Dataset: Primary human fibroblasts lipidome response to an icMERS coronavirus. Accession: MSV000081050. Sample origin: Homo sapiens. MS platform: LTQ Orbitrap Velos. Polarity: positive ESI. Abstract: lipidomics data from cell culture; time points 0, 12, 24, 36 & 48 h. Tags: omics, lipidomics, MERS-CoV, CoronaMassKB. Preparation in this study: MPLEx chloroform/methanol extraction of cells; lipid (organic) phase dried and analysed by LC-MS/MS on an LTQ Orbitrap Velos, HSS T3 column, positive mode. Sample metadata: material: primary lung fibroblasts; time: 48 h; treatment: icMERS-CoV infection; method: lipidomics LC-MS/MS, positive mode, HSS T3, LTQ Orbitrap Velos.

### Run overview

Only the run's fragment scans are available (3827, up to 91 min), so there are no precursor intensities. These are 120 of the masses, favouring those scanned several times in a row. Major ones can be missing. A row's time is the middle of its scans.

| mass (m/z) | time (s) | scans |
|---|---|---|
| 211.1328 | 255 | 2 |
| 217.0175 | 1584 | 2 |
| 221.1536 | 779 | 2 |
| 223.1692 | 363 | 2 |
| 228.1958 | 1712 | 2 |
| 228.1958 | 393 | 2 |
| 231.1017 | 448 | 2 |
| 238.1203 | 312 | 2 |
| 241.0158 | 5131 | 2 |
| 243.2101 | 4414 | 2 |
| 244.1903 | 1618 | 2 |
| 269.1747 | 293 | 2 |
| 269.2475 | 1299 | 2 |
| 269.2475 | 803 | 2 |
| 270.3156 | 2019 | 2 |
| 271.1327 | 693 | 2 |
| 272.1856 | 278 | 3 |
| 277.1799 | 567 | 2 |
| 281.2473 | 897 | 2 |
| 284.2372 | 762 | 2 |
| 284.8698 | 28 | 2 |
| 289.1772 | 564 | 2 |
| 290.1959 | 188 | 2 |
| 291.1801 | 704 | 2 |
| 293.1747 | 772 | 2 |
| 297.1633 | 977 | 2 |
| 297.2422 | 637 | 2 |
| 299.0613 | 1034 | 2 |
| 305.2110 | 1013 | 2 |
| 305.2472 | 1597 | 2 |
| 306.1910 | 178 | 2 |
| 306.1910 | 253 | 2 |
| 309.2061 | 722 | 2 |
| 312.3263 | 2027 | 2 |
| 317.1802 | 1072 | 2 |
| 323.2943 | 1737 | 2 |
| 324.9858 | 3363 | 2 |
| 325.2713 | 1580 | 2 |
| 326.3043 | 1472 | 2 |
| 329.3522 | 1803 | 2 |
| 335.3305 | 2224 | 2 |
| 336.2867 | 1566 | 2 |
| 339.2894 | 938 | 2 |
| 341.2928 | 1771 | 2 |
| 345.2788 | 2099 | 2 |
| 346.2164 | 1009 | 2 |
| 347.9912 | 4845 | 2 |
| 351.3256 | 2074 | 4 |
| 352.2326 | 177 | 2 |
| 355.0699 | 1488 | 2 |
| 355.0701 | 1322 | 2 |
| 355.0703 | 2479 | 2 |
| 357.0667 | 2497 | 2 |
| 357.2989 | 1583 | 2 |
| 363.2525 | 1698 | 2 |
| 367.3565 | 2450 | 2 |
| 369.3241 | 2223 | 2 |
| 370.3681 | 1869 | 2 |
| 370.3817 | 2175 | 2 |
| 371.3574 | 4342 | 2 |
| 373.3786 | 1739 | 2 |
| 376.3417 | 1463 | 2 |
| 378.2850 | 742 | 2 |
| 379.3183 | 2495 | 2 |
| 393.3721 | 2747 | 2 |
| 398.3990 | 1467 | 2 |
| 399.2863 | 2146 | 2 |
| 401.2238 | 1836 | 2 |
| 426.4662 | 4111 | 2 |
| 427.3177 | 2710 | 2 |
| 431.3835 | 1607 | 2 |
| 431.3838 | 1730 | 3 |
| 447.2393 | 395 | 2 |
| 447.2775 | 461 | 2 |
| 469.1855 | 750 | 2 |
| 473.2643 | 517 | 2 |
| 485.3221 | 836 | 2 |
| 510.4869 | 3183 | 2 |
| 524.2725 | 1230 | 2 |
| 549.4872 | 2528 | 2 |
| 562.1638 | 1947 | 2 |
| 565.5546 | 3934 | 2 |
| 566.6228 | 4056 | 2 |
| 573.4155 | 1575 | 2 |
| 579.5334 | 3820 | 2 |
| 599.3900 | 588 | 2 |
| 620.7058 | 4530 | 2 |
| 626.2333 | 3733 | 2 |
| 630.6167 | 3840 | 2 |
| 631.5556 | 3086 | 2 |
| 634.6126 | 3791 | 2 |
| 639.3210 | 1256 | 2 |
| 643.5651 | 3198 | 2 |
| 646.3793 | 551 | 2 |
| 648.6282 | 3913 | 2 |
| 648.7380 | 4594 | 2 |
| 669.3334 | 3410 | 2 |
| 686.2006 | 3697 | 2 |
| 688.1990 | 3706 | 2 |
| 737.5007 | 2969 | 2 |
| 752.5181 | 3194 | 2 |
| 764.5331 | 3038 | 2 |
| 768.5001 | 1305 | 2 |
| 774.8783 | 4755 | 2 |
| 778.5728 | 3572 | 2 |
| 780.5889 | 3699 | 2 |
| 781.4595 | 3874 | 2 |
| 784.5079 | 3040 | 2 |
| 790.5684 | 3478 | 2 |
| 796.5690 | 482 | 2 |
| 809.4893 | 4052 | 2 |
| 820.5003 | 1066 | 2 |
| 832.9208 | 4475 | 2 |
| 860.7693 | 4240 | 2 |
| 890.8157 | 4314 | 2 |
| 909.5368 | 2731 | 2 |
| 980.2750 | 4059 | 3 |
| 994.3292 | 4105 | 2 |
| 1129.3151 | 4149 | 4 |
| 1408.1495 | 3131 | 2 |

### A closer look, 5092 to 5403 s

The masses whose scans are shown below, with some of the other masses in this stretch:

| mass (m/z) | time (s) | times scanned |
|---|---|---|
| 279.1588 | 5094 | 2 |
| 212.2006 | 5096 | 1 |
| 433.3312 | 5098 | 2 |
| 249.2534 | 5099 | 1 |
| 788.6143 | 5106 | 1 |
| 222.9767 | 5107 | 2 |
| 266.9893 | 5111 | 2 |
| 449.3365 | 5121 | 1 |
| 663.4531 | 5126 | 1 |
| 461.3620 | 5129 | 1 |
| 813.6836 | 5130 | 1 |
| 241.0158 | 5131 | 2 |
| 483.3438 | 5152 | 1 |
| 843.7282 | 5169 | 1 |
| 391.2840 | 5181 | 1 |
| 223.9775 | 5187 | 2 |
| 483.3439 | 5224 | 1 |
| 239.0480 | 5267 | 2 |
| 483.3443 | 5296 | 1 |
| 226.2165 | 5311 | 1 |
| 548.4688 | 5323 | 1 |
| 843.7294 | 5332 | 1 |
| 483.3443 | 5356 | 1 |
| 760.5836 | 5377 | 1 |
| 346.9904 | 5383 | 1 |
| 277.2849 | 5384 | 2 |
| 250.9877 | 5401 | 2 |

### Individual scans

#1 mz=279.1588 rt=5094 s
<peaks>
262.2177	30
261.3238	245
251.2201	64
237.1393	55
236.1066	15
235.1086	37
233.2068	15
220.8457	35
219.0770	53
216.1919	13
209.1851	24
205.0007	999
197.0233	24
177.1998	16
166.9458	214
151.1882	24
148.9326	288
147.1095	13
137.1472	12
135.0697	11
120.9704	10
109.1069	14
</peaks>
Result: The ion is C16H23O4+. A better scan would help confirm this. Some main peaks are unassigned, so the spectrum may be mixed.

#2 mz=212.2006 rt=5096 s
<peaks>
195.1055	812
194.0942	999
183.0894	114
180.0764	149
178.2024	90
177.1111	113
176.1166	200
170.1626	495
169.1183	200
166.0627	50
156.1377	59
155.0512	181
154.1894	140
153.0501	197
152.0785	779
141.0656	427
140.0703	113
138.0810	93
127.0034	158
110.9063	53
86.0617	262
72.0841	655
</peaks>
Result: Tentative composition C13H26NO+. Some main peaks are unassigned, so the spectrum may be mixed.

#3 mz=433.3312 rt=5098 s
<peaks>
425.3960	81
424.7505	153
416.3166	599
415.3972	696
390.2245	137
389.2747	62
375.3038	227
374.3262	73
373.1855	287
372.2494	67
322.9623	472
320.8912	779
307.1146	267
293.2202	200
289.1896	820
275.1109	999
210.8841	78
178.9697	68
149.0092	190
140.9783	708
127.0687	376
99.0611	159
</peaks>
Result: Tentative composition C27H45O4+. A better scan would help confirm this. Some main peaks are unassigned, so the spectrum may be mixed.

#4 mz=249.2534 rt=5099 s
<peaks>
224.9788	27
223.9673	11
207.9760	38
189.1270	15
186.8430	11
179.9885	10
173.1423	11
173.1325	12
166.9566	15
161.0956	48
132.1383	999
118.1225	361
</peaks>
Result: Low-mass fragments fit 132.1383 C7H18NO+, 118.1225 C6H16NO+. No formula scored well. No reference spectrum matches.

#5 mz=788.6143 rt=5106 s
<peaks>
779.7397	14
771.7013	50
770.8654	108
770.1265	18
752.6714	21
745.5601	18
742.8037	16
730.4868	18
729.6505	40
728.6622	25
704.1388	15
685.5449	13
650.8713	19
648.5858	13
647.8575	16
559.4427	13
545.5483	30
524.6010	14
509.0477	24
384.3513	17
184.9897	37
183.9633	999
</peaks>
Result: Tentatively the lipid PC 36:1 (C44H86NO8P, [M+H]+). (p = 0.58).
Assigned peaks: 183.9633: C2H3NO7P+

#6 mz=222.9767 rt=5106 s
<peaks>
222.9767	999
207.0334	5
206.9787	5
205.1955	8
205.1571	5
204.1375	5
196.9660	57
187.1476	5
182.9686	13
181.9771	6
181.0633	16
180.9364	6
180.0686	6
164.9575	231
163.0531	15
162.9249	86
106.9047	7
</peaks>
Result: Likely inorganic or metal-containing ion. (p = 0.80)

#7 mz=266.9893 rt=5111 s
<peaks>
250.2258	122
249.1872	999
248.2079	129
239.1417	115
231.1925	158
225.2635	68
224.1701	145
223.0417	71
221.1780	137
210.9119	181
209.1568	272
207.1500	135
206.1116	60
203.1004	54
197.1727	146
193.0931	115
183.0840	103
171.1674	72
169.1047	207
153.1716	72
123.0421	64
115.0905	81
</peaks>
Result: Likely inorganic or metal-containing ion. A better scan would help confirm this. (p = 0.78)

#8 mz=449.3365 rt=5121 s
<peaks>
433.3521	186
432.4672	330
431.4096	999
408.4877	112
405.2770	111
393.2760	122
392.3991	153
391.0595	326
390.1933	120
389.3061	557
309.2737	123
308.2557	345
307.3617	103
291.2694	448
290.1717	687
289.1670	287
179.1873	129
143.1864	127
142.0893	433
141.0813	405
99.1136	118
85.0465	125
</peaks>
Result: Tentative composition C26H45N2O4+. Some main peaks are unassigned, so the spectrum may be mixed.

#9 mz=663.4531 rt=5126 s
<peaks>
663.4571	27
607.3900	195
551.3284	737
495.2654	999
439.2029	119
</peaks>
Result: Likely Tris(2,4-di-tert-butylphenyl)phosphate, CC(C)(C)c1ccc(OP(=O)(Oc2ccc(C(C)(C)C)cc2C(C)(C)C)Oc2ccc(C(C)(C)C)cc2C(C)(C)C)c(C(C)(C)C)c1 (C42H63O4P, [M+H]+). (p = 0.80).
Candidates for C42H63O4P [M+H]+, with the chance of each: Tris(2,4-di-tert-butylphenyl)phosphate, CC(C)(C)c1ccc(OP(=O)(Oc2ccc(C(C)(C)C)cc2C(C)(C)C)Oc2ccc(C(C)(C)C)cc2C(C)(C)C)c(C(C)(C)C)c1 0.80; tris(3,5-ditert-butylphenyl) phosphate, CC(C)(C)c1cc(OP(=O)(Oc2cc(C(C)(C)C)cc(C(C)(C)C)c2)Oc2cc(C(C)(C)C)cc(C(C)(C)C)c2)cc(C(C)(C)C)c1 0.04; none of these 0.16
Assigned peaks: 439.2029: C26H32O4P+; 495.2654: C30H40O4P+; 551.3284: C34H48O4P+; 607.3900: C38H56O4P+; 663.4571: precursor

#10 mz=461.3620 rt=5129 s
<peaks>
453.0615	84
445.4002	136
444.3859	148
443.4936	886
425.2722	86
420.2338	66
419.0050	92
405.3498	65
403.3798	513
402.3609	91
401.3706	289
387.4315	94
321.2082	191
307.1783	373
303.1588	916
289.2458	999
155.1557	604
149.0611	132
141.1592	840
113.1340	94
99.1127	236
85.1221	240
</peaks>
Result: Tentative composition C29H49O4+. A better scan would help confirm this. Some main peaks are unassigned, so the spectrum may be mixed.

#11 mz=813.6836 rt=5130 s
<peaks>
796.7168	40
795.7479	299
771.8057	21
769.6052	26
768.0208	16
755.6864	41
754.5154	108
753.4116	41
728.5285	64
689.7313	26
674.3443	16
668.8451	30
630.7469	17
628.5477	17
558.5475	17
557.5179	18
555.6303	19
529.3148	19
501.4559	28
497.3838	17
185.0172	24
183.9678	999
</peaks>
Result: Tentative composition C47H94N2O6P+. A better scan would help confirm this.

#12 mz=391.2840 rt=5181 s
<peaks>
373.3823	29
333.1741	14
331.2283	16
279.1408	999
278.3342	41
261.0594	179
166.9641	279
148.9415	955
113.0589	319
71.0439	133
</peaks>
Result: Ion C24H39O4+, likely [M+H]+ of C24H38O4; structure open. Some main peaks are unassigned, so the spectrum may be mixed.

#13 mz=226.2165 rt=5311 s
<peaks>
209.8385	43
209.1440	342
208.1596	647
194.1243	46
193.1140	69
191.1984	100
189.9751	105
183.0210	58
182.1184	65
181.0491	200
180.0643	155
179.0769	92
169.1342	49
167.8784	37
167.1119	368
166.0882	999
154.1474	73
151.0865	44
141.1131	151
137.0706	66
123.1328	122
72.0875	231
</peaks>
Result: The ion is C14H28NO+. A better scan would help confirm this. Some main peaks are unassigned, so the spectrum may be mixed.

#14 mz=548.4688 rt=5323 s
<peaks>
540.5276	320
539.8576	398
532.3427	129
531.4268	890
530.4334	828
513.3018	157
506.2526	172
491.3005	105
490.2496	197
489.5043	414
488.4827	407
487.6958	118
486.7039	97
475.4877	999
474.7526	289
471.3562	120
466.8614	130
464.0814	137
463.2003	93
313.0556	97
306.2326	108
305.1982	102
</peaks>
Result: Tentative composition C34H62NO4+. A better scan would help confirm this. Some main peaks are unassigned, so the spectrum may be mixed.

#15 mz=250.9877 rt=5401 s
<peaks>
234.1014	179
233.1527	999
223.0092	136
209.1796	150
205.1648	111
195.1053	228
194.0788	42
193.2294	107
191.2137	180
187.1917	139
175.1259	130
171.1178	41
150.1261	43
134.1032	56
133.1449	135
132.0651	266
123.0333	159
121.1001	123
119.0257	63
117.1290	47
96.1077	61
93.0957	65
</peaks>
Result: Likely inorganic or metal-containing ion. A better scan would help confirm this. (p = 0.78)

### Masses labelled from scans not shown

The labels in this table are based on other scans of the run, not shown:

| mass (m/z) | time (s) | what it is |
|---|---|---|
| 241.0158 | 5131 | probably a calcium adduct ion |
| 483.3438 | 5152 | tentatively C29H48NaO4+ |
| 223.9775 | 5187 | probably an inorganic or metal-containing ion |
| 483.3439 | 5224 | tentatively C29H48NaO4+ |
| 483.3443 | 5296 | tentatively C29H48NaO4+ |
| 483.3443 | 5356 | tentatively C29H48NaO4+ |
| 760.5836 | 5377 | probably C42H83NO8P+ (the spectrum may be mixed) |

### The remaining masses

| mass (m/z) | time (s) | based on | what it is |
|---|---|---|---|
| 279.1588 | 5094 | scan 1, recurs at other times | probably C16H23O4+ (the spectrum may be mixed) (perhaps background, or a peak's tail) |
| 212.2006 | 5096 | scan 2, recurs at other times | tentatively C13H26NO+ (the spectrum may be mixed) (perhaps background, or a peak's tail) |
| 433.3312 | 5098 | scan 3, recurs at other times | tentatively C27H45O4+ (the spectrum may be mixed) (perhaps background, or a peak's tail) |
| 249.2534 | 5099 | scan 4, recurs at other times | unknown (perhaps background, or a peak's tail) |
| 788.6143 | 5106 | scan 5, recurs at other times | tentatively PC 36:1, C44H86NO8P [M+H]+ (perhaps background, or a peak's tail) |
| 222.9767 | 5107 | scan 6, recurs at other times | probably an inorganic or metal-containing ion (perhaps background, or a peak's tail) |
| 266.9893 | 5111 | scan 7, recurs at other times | probably an inorganic or metal-containing ion (perhaps background, or a peak's tail) |
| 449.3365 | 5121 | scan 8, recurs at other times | tentatively C26H45N2O4+ (the spectrum may be mixed) (perhaps background, or a peak's tail) |
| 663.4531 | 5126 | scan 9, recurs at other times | likely Tris(2,4-di-tert-butylphenyl)phosphate, C42H63O4P [M+H]+, usually a lab contaminant (perhaps background, or a peak's tail) |
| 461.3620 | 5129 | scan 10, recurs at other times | tentatively C29H49O4+ (the spectrum may be mixed) (perhaps background, or a peak's tail) |
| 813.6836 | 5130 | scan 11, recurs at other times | tentatively C47H94N2O6P+ (perhaps background, or a peak's tail) |
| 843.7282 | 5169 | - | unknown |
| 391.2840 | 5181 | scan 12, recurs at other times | probably C24H38O4 [M+H]+ (the spectrum may be mixed) (perhaps background, or a peak's tail) |
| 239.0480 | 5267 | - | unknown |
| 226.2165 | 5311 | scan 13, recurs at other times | probably C14H28NO+ (the spectrum may be mixed) (perhaps background, or a peak's tail) |
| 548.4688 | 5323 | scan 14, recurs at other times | tentatively C34H62NO4+ (the spectrum may be mixed) (perhaps background, or a peak's tail) |
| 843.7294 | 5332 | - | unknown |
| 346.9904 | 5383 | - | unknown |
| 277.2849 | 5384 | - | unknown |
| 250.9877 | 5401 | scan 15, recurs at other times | probably an inorganic or metal-containing ion (perhaps background, or a peak's tail) |